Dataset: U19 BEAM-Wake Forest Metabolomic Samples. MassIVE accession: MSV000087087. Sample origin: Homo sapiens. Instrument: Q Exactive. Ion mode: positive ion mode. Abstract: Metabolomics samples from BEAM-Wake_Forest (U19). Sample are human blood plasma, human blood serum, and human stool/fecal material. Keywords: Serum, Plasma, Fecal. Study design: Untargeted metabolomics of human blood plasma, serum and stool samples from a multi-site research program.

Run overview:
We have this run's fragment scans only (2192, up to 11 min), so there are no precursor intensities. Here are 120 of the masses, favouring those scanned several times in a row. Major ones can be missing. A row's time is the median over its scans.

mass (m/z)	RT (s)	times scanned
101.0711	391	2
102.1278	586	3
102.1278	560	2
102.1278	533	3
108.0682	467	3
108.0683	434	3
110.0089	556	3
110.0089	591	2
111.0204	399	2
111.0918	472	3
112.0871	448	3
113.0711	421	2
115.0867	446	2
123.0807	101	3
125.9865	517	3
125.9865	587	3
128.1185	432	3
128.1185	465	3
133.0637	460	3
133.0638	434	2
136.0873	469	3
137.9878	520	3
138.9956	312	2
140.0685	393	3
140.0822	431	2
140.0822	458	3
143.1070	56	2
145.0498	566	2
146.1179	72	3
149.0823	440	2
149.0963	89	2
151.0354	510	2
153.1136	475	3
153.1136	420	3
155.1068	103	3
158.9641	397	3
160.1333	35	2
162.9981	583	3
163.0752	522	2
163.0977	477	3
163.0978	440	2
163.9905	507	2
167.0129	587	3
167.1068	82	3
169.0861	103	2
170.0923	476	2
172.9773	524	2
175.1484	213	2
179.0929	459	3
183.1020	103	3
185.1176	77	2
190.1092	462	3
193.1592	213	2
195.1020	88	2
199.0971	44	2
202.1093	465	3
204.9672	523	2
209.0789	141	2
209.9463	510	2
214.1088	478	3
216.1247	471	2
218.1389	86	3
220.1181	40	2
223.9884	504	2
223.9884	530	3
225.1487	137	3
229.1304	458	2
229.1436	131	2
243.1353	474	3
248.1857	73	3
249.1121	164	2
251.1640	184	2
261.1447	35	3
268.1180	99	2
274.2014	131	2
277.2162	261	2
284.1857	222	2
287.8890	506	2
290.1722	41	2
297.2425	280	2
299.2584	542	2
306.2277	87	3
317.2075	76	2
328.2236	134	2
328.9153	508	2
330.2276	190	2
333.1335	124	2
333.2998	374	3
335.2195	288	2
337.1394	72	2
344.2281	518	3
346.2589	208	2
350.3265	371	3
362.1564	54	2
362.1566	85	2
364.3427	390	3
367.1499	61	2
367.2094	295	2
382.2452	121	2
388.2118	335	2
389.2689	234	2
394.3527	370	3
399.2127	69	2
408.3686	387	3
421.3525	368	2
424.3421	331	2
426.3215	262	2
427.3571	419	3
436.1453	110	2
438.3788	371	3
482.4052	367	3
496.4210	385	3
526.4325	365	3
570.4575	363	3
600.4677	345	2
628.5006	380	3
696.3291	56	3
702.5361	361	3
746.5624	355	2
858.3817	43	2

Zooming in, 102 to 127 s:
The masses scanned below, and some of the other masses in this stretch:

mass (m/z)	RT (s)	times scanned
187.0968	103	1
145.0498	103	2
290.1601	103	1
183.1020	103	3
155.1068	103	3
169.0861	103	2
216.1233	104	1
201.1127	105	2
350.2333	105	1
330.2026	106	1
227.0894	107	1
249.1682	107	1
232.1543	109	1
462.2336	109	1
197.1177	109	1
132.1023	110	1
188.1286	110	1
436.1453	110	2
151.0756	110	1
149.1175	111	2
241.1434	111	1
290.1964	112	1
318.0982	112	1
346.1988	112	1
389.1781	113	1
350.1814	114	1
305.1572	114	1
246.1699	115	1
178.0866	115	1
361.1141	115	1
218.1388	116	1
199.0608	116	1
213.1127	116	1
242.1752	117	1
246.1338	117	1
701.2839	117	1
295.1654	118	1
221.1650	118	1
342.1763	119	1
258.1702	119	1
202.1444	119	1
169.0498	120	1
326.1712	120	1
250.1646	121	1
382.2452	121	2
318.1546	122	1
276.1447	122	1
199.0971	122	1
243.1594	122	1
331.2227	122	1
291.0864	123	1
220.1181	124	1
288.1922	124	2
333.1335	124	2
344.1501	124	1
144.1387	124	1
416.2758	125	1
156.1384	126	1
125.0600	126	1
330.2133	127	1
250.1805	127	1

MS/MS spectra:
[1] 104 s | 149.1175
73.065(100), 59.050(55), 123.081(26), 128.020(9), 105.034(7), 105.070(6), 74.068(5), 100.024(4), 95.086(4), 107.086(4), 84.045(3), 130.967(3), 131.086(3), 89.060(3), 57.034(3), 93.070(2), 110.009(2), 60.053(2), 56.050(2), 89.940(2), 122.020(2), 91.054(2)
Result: C7H17O3+; most likely C7H16O3 as [M+H]+. No structure assigned. Confidence 0.98.
Annotated peaks: m/z 59.050 C3H7O+; m/z 73.065 C4H9O+

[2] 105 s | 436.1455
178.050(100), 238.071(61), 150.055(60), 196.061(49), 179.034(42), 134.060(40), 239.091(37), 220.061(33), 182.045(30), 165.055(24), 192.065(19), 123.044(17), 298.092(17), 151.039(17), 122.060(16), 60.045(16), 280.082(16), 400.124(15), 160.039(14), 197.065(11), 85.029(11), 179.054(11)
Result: Ion formula C17H26NO12+; adduct and structure open. Confidence 1.00.
Annotated peaks: m/z 60.045 C2H6NO+; m/z 85.029 C4H5O2+; m/z 122.060 C7H8NO+; m/z 123.044 C7H7O2+; m/z 134.060 C8H8NO+; m/z 150.055 C8H8NO2+; m/z 151.039 C8H7O3+; m/z 160.039 C9H6NO2+; m/z 165.055 C9H9O3+; m/z 178.050 C9H8NO3+; m/z 179.034 C9H7O4+; m/z 182.045 C8H8NO4+; m/z 192.065 C10H10NO3+; m/z 196.061 C9H10NO4+; m/z 220.061 C11H10NO4+; m/z 238.071 C11H12NO5+; m/z 239.091 C12H15O5+; m/z 298.092 C13H16NO7+; m/z 400.124 C17H22NO10+

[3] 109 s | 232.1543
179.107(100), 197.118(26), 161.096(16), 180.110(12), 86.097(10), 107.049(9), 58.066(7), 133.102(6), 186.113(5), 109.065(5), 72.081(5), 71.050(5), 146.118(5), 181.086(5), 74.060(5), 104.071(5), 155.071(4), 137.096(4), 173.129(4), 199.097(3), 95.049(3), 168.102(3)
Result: C11H22NO4+; most likely C11H18O4 as [M+NH4]+. No structure assigned. Confidence 0.97.
Annotated peaks: m/z 71.050 C4H7O+; m/z 107.049 C7H7O+; m/z 109.065 C7H9O+; m/z 133.102 C10H13+; m/z 161.096 C11H13O+; m/z 179.107 C11H15O2+; m/z 186.113 C9H16NO3+; m/z 197.118 C11H17O3+

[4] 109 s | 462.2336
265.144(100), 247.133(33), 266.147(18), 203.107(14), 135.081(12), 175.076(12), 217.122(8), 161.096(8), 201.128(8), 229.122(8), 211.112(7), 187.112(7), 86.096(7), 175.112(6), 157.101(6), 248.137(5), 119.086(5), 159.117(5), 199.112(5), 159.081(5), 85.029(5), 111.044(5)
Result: Ion formula C21H36NO10+; adduct and structure open. Confidence 0.99.
Annotated peaks: m/z 85.029 C4H5O2+; m/z 111.044 C6H7O2+; m/z 119.086 C9H11+; m/z 135.081 C9H11O+; m/z 157.101 C12H13+; m/z 159.081 C11H11O+; m/z 159.117 C12H15+; m/z 161.096 C11H13O+; m/z 175.076 C11H11O2+; m/z 175.112 C12H15O+; m/z 187.112 C13H15O+; m/z 199.112 C14H15O+; m/z 201.128 C14H17O+; m/z 203.107 C13H15O2+; m/z 211.112 C15H15O+; m/z 217.122 C14H17O2+; m/z 229.122 C15H17O2+; m/z 247.133 C15H19O3+; m/z 265.144 C15H21O4+

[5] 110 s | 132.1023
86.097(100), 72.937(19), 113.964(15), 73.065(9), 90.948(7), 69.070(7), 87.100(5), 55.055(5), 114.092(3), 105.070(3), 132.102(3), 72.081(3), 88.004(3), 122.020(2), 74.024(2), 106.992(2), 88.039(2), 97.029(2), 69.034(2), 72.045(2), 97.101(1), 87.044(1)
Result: C6H14NO2+; most likely C6H13NO2 as [M+H]+. No structure assigned. Confidence 0.98. Class: Carboxylic acids and derivatives.
Annotated peaks: m/z 55.055 C4H7+; m/z 69.070 C5H9+; m/z 73.065 C4H9O+; m/z 86.097 C5H12N+; m/z 132.102 C6H14NO2+ precursor
Candidates for C6H13NO2 [M+H]+, with the chance of each: 22% Leucine, CC(C)CC(N)C(=O)O; 12% Isoleucine, CCC(C)C(N)C(=O)O; 5% Norleucine, CCCCC(N)C(=O)O; 61% something else

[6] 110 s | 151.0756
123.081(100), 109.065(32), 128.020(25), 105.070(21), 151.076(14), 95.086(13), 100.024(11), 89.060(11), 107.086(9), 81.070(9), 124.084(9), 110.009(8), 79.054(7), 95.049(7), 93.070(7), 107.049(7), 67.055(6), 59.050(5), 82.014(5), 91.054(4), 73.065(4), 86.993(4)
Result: Ion formula C9H11O2+; adduct and structure open. Confidence 0.96.
Annotated peaks: m/z 59.050 C3H7O+; m/z 67.055 C5H7+; m/z 79.054 C6H7+; m/z 81.070 C6H9+; m/z 91.054 C7H7+; m/z 93.070 C7H9+; m/z 95.049 C6H7O+; m/z 95.086 C7H11+; m/z 105.070 C8H9+; m/z 107.049 C7H7O+; m/z 107.086 C8H11+; m/z 109.065 C7H9O+; m/z 123.081 C8H11O+; m/z 151.076 C9H11O2+ precursor

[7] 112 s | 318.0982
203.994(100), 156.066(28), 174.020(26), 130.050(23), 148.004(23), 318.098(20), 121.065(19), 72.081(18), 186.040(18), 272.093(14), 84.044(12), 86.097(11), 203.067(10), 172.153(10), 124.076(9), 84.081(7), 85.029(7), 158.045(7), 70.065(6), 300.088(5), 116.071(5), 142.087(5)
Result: Ion formula probably C11H21NNaO6S+. Another ion of the same compound would help confirm this. Confidence 0.59.
Annotated peaks: m/z 70.065 C4H8N+; m/z 72.081 C4H10N+; m/z 84.044 C4H6NO+; m/z 84.081 C5H10N+; m/z 85.029 C4H5O2+; m/z 86.097 C5H12N+; m/z 116.071 C5H10NO2+; m/z 121.065 C8H9O+; m/z 124.076 C7H10NO+; m/z 130.050 C5H8NO3+; m/z 142.087 C7H12NO2+; m/z 148.004 C2H7NNaO3S+; m/z 156.066 C7H10NO3+; m/z 158.045 C6H8NO4+; m/z 174.020 C4H9NNaO3S+; m/z 203.994 C4H7NNaO5S+; m/z 272.093 C10H19NNaO4S+; m/z 300.088 C11H19NNaO5S+; m/z 318.098 C11H21NNaO6S+ precursor

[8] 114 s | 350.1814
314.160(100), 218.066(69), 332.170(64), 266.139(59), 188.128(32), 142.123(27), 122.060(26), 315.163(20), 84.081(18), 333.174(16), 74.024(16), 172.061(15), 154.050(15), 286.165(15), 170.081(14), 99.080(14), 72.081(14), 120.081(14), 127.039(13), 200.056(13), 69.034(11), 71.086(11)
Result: C15H28NO8+; most likely C15H27NO8 as [M+H]+. No structure assigned. Confidence 1.00.
Annotated peaks: m/z 69.034 C4H5O+; m/z 71.086 C5H11+; m/z 72.081 C4H10N+; m/z 74.024 C2H4NO2+; m/z 84.081 C5H10N+; m/z 99.080 C6H11O+; m/z 120.081 C8H10N+; m/z 122.060 C7H8NO+; m/z 127.039 C6H7O3+; m/z 142.123 C8H16NO+; m/z 154.050 C7H8NO3+; m/z 170.081 C8H12NO3+; m/z 172.061 C7H10NO4+; m/z 188.128 C9H18NO3+; m/z 218.066 C8H12NO6+; m/z 266.139 C14H20NO4+; m/z 286.165 C14H24NO5+; m/z 314.160 C15H24NO6+; m/z 332.170 C15H26NO7+

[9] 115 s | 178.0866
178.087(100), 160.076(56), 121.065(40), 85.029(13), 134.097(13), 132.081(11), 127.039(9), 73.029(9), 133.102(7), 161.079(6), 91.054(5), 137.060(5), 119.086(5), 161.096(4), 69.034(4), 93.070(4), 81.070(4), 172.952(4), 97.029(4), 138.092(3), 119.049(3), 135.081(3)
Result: Ion formula probably C10H12NO2+. Confidence 0.81.
Annotated peaks: m/z 69.034 C4H5O+; m/z 73.029 C3H5O2+; m/z 81.070 C6H9+; m/z 85.029 C4H5O2+; m/z 91.054 C7H7+; m/z 93.070 C7H9+; m/z 97.029 C5H5O2+; m/z 119.049 C8H7O+; m/z 119.086 C9H11+; m/z 121.065 C8H9O+; m/z 132.081 C9H10N+; m/z 134.097 C9H12N+; m/z 135.081 C9H11O+; m/z 137.060 C8H9O2+; m/z 160.076 C10H10NO+; m/z 178.087 C10H12NO2+ precursor

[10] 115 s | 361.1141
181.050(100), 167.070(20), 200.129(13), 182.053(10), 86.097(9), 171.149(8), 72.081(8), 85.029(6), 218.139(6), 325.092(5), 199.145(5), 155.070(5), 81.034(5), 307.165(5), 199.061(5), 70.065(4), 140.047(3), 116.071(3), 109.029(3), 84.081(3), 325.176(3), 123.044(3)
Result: C15H21O10+; most likely C15H20O10 as [M+H]+. No structure assigned. Confidence 0.95.
Annotated peaks: m/z 81.034 C5H5O+; m/z 85.029 C4H5O2+; m/z 155.070 C8H11O3+; m/z 167.070 C9H11O3+; m/z 181.050 C9H9O4+; m/z 199.061 C9H11O5+; m/z 325.092 C15H17O8+
Candidates for C15H20O10 [M+H]+, with the chance of each: 32% COc1cc(C(=O)OCC2OC(O)C(O)C(O)C2O)cc(OC)c1O; 5% COc1cc(C(=O)C2(O)OC(CO)C(O)C(O)C2O)cc(OC)c1O; 3% COc1cc(C(=O)OCC(O)C(O)C(O)C(O)C=O)cc(OC)c1O (in silico); 60% something else

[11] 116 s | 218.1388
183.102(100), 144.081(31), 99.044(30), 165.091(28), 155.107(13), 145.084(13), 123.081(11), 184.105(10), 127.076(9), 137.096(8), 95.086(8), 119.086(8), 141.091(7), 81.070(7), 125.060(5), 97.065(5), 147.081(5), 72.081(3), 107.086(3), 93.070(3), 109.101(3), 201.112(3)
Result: Ion formula C10H20NO4+; adduct and structure open. Confidence 1.00.
Annotated peaks: m/z 81.070 C6H9+; m/z 95.086 C7H11+; m/z 97.065 C6H9O+; m/z 99.044 C5H7O2+; m/z 119.086 C9H11+; m/z 123.081 C8H11O+; m/z 125.060 C7H9O2+; m/z 127.076 C7H11O2+; m/z 137.096 C9H13O+; m/z 141.091 C8H13O2+; m/z 147.081 C10H11O+; m/z 155.107 C9H15O2+; m/z 165.091 C10H13O2+; m/z 183.102 C10H15O3+

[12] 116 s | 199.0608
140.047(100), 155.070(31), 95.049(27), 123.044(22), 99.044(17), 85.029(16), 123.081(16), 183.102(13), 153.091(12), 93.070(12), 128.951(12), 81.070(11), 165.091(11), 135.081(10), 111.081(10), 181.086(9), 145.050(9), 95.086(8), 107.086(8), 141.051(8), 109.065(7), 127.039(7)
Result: C9H11O5+; most likely C9H10O5 as [M+H]+. No structure assigned. Confidence 0.94.
Annotated peaks: m/z 81.070 C6H9+; m/z 85.029 C4H5O2+; m/z 93.070 C7H9+; m/z 95.049 C6H7O+; m/z 99.044 C5H7O2+; m/z 109.065 C7H9O+; m/z 111.081 C7H11O+; m/z 123.044 C7H7O2+; m/z 127.039 C6H7O3+; m/z 140.047 C7H8O3+•; m/z 145.050 C6H9O4+; m/z 155.070 C8H11O3+

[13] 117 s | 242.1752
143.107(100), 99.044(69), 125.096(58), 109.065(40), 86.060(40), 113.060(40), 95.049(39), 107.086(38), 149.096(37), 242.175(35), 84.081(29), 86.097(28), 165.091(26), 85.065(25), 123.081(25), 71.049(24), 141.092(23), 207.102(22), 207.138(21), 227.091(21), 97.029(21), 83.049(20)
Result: Ion formula C13H24NO3+; adduct and structure open. Confidence 0.98.
Annotated peaks: m/z 71.049 C4H7O+; m/z 83.049 C5H7O+; m/z 85.065 C5H9O+; m/z 95.049 C6H7O+; m/z 97.029 C5H5O2+; m/z 99.044 C5H7O2+; m/z 107.086 C8H11+; m/z 109.065 C7H9O+; m/z 113.060 C6H9O2+; m/z 123.081 C8H11O+; m/z 125.096 C8H13O+; m/z 141.092 C8H13O2+; m/z 143.107 C8H15O2+; m/z 149.096 C10H13O+; m/z 165.091 C10H13O2+; m/z 207.138 C13H19O2+; m/z 242.175 C13H24NO3+ precursor

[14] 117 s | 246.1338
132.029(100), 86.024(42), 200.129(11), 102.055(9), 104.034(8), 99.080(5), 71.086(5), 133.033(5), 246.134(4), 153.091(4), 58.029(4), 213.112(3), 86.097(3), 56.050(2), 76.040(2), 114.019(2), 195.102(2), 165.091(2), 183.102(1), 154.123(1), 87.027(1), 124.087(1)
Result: C11H20NO5+; most likely C11H19NO5 as [M+H]+. No structure assigned. Confidence 0.99.
Annotated peaks: m/z 71.086 C5H11+; m/z 86.024 C3H4NO2+; m/z 99.080 C6H11O+; m/z 102.055 C4H8NO2+; m/z 104.034 C3H6NO3+; m/z 132.029 C4H6NO4+; m/z 200.129 C10H18NO3+; m/z 246.134 C11H20NO5+ precursor
Candidates for C11H19NO5 [M+H]+, with the chance of each: 20% CCCCCC(=O)CC(NCC(=O)O)C(=O)O (in silico); 80% something else

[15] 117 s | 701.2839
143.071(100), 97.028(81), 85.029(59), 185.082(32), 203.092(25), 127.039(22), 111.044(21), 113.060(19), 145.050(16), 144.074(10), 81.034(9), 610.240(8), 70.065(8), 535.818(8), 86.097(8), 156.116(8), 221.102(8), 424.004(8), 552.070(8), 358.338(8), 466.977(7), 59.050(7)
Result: Small ions: 145.050 C6H9O4+, 143.071 C7H11O3+, 127.039 C6H7O3+, 113.060 C6H9O2+, 111.044 C6H7O2+, 97.028 C5H5O2+, 86.097 C5H12N+, 85.029 C4H5O2+, 81.034 C5H5O+, 70.065 C4H8N+, 59.050 C3H7O+. Formula: undetermined. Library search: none.

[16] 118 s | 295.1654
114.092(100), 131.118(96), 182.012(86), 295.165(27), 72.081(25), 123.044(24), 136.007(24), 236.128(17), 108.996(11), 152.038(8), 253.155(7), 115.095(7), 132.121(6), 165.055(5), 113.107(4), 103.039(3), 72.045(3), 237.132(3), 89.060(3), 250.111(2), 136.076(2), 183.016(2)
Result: C15H23N2O4+; most likely C15H22N2O4 as [M+H]+. No structure assigned. Confidence 0.94.
Annotated peaks: m/z 72.081 C4H10N+; m/z 113.107 C6H13N2+; m/z 114.092 C6H12NO+; m/z 123.044 C7H7O2+; m/z 131.118 C6H15N2O+; m/z 165.055 C9H9O3+; m/z 236.128 C13H18NO3+; m/z 253.155 C13H21N2O3+; m/z 295.165 C15H23N2O4+ precursor
Candidates for C15H22N2O4 [M+H]+, with the chance of each: 22% CC(=O)NCCCCNC(=O)CCc1ccc(O)c(O)c1 (in silico); 78% something else

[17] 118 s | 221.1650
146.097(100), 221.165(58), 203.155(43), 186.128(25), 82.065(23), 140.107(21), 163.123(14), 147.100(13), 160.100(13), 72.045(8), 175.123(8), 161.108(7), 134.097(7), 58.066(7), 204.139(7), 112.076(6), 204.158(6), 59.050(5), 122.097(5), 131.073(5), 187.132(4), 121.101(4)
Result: C13H21N2O+; most likely C13H20N2O as [M+H]+. No structure assigned. Confidence 0.85.
Annotated peaks: m/z 58.066 C3H8N+; m/z 59.050 C3H7O+; m/z 72.045 C3H6NO+; m/z 82.065 C5H8N+; m/z 112.076 C6H10NO+; m/z 122.097 C8H12N+; m/z 134.097 C9H12N+; m/z 140.107 C8H14NO+; m/z 146.097 C10H12N+; m/z 160.100 C10H12N2+•; m/z 161.108 C10H13N2+; m/z 163.123 C10H15N2+; m/z 175.123 C11H15N2+; m/z 186.128 C13H16N+; m/z 203.155 C13H19N2+; m/z 204.139 C13H18NO+; m/z 221.165 C13H21N2O+ precursor

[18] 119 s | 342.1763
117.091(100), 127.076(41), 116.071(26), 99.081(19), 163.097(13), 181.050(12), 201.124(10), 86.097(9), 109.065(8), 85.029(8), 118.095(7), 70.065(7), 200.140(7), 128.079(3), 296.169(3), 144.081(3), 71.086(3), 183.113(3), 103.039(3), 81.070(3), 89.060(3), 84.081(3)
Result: Ion formula C13H28NO9+; adduct and structure open. Confidence 0.99.
Annotated peaks: m/z 85.029 C4H5O2+; m/z 99.081 C6H11O+; m/z 109.065 C7H9O+; m/z 117.091 C6H13O2+; m/z 127.076 C7H11O2+; m/z 163.097 C7H15O4+; m/z 181.050 C9H9O4+

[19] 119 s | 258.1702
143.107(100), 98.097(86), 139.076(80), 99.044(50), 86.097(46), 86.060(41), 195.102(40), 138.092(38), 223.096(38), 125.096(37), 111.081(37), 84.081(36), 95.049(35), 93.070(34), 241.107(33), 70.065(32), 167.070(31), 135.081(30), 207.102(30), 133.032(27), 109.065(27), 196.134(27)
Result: Ion formula C13H24NO4+; adduct and structure open. Confidence 0.98.
Annotated peaks: m/z 93.070 C7H9+; m/z 95.049 C6H7O+; m/z 99.044 C5H7O2+; m/z 109.065 C7H9O+; m/z 111.081 C7H11O+; m/z 125.096 C8H13O+; m/z 135.081 C9H11O+; m/z 139.076 C8H11O2+; m/z 143.107 C8H15O2+; m/z 195.102 C11H15O3+; m/z 196.134 C11H18NO2+

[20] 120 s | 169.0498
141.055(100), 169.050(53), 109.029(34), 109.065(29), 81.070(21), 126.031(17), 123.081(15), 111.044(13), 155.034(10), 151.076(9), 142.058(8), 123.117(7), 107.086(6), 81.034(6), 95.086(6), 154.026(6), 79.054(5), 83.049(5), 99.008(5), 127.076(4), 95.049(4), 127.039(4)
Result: C8H9O4+; most likely C8H8O4 as [M+H]+. No structure assigned. Confidence 0.96.
Annotated peaks: m/z 79.054 C6H7+; m/z 81.034 C5H5O+; m/z 81.070 C6H9+; m/z 83.049 C5H7O+; m/z 99.008 C4H3O3+; m/z 109.029 C6H5O2+; m/z 111.044 C6H7O2+; m/z 126.031 C6H6O3+•; m/z 141.055 C7H9O3+; m/z 155.034 C7H7O4+; m/z 169.050 C8H9O4+ precursor
Candidates for C8H8O4 [M+H]+, with the chance of each: 18% 2,6-Dimethoxyquinone, COC1=CC(=O)C=C(OC)C1=O; 14% 2,5-Dimethoxy-1,4-benzoquinone, COC1=CC(=O)C(OC)=CC1=O; 5% 4,5-dimethoxycyclohexa-3,5-diene-1,2-dione, COC1=CC(=O)C(=O)C=C1OC; 4% 3,5-dimethoxycyclohexa-3,5-diene-1,2-dione, COC1=CC(=O)C(=O)C(OC)=C1; 59% something else

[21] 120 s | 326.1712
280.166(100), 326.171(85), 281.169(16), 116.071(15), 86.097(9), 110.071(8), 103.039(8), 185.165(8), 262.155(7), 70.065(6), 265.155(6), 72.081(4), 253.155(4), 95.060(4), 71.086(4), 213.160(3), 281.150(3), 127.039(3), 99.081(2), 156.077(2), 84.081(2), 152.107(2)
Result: C15H24N3O5+; most likely C15H23N3O5 as [M+H]+. No structure assigned. Confidence 0.80.
Annotated peaks: m/z 70.065 C4H8N+; m/z 72.081 C4H10N+; m/z 86.097 C5H12N+; m/z 103.039 C4H7O3+; m/z 110.071 C5H8N3+; m/z 116.071 C5H10NO2+; m/z 185.165 C10H21N2O+; m/z 262.155 C14H20N3O2+; m/z 265.155 C14H21N2O3+; m/z 280.166 C14H22N3O3+; m/z 326.171 C15H24N3O5+ precursor

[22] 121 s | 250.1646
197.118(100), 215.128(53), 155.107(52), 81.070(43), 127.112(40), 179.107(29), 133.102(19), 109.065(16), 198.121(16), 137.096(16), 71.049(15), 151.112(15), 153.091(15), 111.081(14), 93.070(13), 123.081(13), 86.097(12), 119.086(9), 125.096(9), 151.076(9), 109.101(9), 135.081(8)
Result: C11H24NO5+; most likely C11H20O5 as [M+NH4]+. No structure assigned. Confidence 0.98.
Annotated peaks: m/z 71.049 C4H7O+; m/z 81.070 C6H9+; m/z 93.070 C7H9+; m/z 109.065 C7H9O+; m/z 109.101 C8H13+; m/z 111.081 C7H11O+; m/z 119.086 C9H11+; m/z 123.081 C8H11O+; m/z 125.096 C8H13O+; m/z 127.112 C8H15O+; m/z 133.102 C10H13+; m/z 135.081 C9H11O+; m/z 137.096 C9H13O+; m/z 151.076 C9H11O2+; m/z 151.112 C10H15O+; m/z 153.091 C9H13O2+; m/z 155.107 C9H15O2+; m/z 179.107 C11H15O2+; m/z 197.118 C11H17O3+; m/z 215.128 C11H19O4+

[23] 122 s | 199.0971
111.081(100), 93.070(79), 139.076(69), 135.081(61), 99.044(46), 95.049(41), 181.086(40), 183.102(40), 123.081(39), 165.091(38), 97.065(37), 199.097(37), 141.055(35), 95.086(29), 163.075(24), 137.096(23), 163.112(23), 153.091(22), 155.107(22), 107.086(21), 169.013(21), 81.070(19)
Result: Ion formula C10H15O4+; adduct and structure open. Confidence 0.99.
Annotated peaks: m/z 81.070 C6H9+; m/z 93.070 C7H9+; m/z 95.049 C6H7O+; m/z 95.086 C7H11+; m/z 97.065 C6H9O+; m/z 99.044 C5H7O2+; m/z 107.086 C8H11+; m/z 111.081 C7H11O+; m/z 123.081 C8H11O+; m/z 135.081 C9H11O+; m/z 137.096 C9H13O+; m/z 139.076 C8H11O2+; m/z 141.055 C7H9O3+; m/z 153.091 C9H13O2+; m/z 155.107 C9H15O2+; m/z 163.075 C10H11O2+; m/z 181.086 C10H13O3+; m/z 199.097 C10H15O4+ precursor
Candidates for C10H14O4 [M+H]+, with the chance of each: 13% 1-(2-methyl-5-oxooxolan-2-yl)pentane-1,4-dione, CC(=O)CCC(=O)C1(C)CCC(=O)O1; 87% something else

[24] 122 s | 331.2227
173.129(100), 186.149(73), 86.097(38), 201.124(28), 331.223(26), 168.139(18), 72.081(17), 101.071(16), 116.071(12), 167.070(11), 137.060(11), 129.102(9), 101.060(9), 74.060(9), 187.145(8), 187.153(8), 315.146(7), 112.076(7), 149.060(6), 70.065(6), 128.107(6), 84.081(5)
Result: C16H31N2O5+; most likely C16H30N2O5 as [M+H]+. No structure assigned. Confidence 0.93.
Annotated peaks: m/z 70.065 C4H8N+; m/z 72.081 C4H10N+; m/z 74.060 C3H8NO+; m/z 84.081 C5H10N+; m/z 86.097 C5H12N+; m/z 101.060 C5H9O2+; m/z 101.071 C4H9N2O+; m/z 112.076 C6H10NO+; m/z 116.071 C5H10NO2+; m/z 128.107 C7H14NO+; m/z 129.102 C6H13N2O+; m/z 137.060 C8H9O2+; m/z 149.060 C9H9O2+; m/z 167.070 C9H11O3+; m/z 168.139 C10H18NO+; m/z 173.129 C8H17N2O2+; m/z 186.149 C10H20NO2+; m/z 187.145 C9H19N2O2+; m/z 201.124 C9H17N2O3+; m/z 331.223 C16H31N2O5+ precursor

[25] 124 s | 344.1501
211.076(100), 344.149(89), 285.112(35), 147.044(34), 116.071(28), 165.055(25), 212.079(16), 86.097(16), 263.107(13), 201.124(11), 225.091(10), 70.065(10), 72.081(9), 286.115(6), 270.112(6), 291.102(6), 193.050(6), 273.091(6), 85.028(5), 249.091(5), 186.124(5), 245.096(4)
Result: Ion formula probably C19H22NO5+. This scan alone may not settle the call. Confidence 0.81.
Annotated peaks: m/z 70.065 C4H8N+; m/z 72.081 C4H10N+; m/z 85.028 C4H5O2+; m/z 86.097 C5H12N+; m/z 116.071 C5H10NO2+; m/z 147.044 C9H7O2+; m/z 165.055 C9H9O3+; m/z 193.050 C10H9O4+; m/z 211.076 C14H11O2+; m/z 225.091 C15H13O2+; m/z 245.096 C18H13O+; m/z 249.091 C17H13O2+; m/z 263.107 C18H15O2+; m/z 270.112 C16H16NO3+; m/z 273.091 C19H13O2+; m/z 285.112 C17H17O4+; m/z 291.102 C19H15O3+; m/z 344.149 C19H22NO5+ precursor

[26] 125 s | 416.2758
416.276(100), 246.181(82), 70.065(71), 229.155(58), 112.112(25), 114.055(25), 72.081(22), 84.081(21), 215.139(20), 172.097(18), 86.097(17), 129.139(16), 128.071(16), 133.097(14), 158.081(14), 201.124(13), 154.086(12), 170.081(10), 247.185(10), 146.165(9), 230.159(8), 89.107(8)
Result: Formula C20H37N3O6 ([M+H]+), rings plus double bonds: 4. No structure assigned.
Annotated peaks: m/z 70.065 C4H8N+; m/z 72.081 C4H10N+; m/z 84.081 C5H10N+; m/z 86.097 C5H12N+; m/z 89.107 C4H13N2+; m/z 112.112 C7H14N+; m/z 114.055 C5H8NO2+; m/z 128.071 C6H10NO2+; m/z 129.139 C7H17N2+; m/z 133.097 C5H13N2O2+; m/z 146.165 C7H20N3+; m/z 154.086 C8H12NO2+; m/z 158.081 C7H12NO3+; m/z 170.081 C8H12NO3+; m/z 172.097 C8H14NO3+; m/z 201.124 C9H17N2O3+; m/z 215.139 C10H19N2O3+; m/z 229.155 C11H21N2O3+; m/z 246.181 C11H24N3O3+; m/z 416.276 C20H38N3O6+ precursor

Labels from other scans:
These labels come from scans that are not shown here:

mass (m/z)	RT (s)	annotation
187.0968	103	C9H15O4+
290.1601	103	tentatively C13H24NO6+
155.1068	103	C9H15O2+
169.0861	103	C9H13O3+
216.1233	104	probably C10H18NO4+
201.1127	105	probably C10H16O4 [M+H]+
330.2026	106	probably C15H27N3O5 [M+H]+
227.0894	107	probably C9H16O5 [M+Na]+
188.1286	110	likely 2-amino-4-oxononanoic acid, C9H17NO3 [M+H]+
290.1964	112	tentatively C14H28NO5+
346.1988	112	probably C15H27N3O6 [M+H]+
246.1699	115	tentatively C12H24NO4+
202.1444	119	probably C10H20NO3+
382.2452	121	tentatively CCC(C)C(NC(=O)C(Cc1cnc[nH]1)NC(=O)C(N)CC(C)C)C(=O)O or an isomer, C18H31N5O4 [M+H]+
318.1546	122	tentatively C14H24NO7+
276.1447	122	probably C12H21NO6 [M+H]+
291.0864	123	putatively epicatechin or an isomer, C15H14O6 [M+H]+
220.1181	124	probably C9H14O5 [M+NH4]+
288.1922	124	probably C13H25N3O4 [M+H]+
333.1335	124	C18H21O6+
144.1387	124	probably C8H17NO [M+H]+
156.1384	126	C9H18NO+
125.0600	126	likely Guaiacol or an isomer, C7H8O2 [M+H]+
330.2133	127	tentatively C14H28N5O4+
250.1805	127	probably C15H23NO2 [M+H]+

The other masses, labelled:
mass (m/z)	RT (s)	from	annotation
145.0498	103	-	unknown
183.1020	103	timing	probably [M+H-H2O]+ of the molecule that gives 201.1127 (C10H16O4)
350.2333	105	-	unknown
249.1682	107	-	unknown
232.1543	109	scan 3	probably C11H18O4 [M+NH4]+
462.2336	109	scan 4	C21H36NO10+
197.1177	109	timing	probably [M+H-H2O]+ of the molecule that gives 232.1543 (C11H18O4)
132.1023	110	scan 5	probably C6H13NO2 [M+H]+
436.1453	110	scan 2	C17H26NO12+
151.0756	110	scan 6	C9H11O2+
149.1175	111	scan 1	probably C7H16O3 [M+H]+
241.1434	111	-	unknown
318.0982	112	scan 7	tentatively C11H21NNaO6S+
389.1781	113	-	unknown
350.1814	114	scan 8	probably C15H27NO8 [M+H]+
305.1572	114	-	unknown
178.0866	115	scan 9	tentatively C10H12NO2+
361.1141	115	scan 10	probably C15H20O10 [M+H]+
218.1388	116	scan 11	C10H20NO4+
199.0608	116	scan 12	probably C9H10O5 [M+H]+
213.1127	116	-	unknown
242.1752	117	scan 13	C13H24NO3+
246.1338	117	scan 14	probably C11H19NO5 [M+H]+
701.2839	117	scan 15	unknown
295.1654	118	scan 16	probably C15H22N2O4 [M+H]+
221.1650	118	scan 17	probably C13H20N2O [M+H]+
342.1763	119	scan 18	C13H28NO9+
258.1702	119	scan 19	C13H24NO4+
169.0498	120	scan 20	probably C8H8O4 [M+H]+
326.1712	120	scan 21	probably C15H23N3O5 [M+H]+
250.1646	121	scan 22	probably C11H20O5 [M+NH4]+
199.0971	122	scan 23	C10H15O4+
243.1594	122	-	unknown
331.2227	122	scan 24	probably C16H30N2O5 [M+H]+
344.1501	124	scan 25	tentatively C19H22NO5+
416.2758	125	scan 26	probably C20H37N3O6 [M+H]+

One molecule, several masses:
- At 105 s, 2 masses probably come from one molecule, C10H16O4: 201.1127 [M+H]+ and 183.1020 [M+H-H2O]+.
- At 109 s, 2 masses probably come from one molecule, C11H18O4: 232.1543 [M+NH4]+ and 197.1177 [M+H-H2O]+.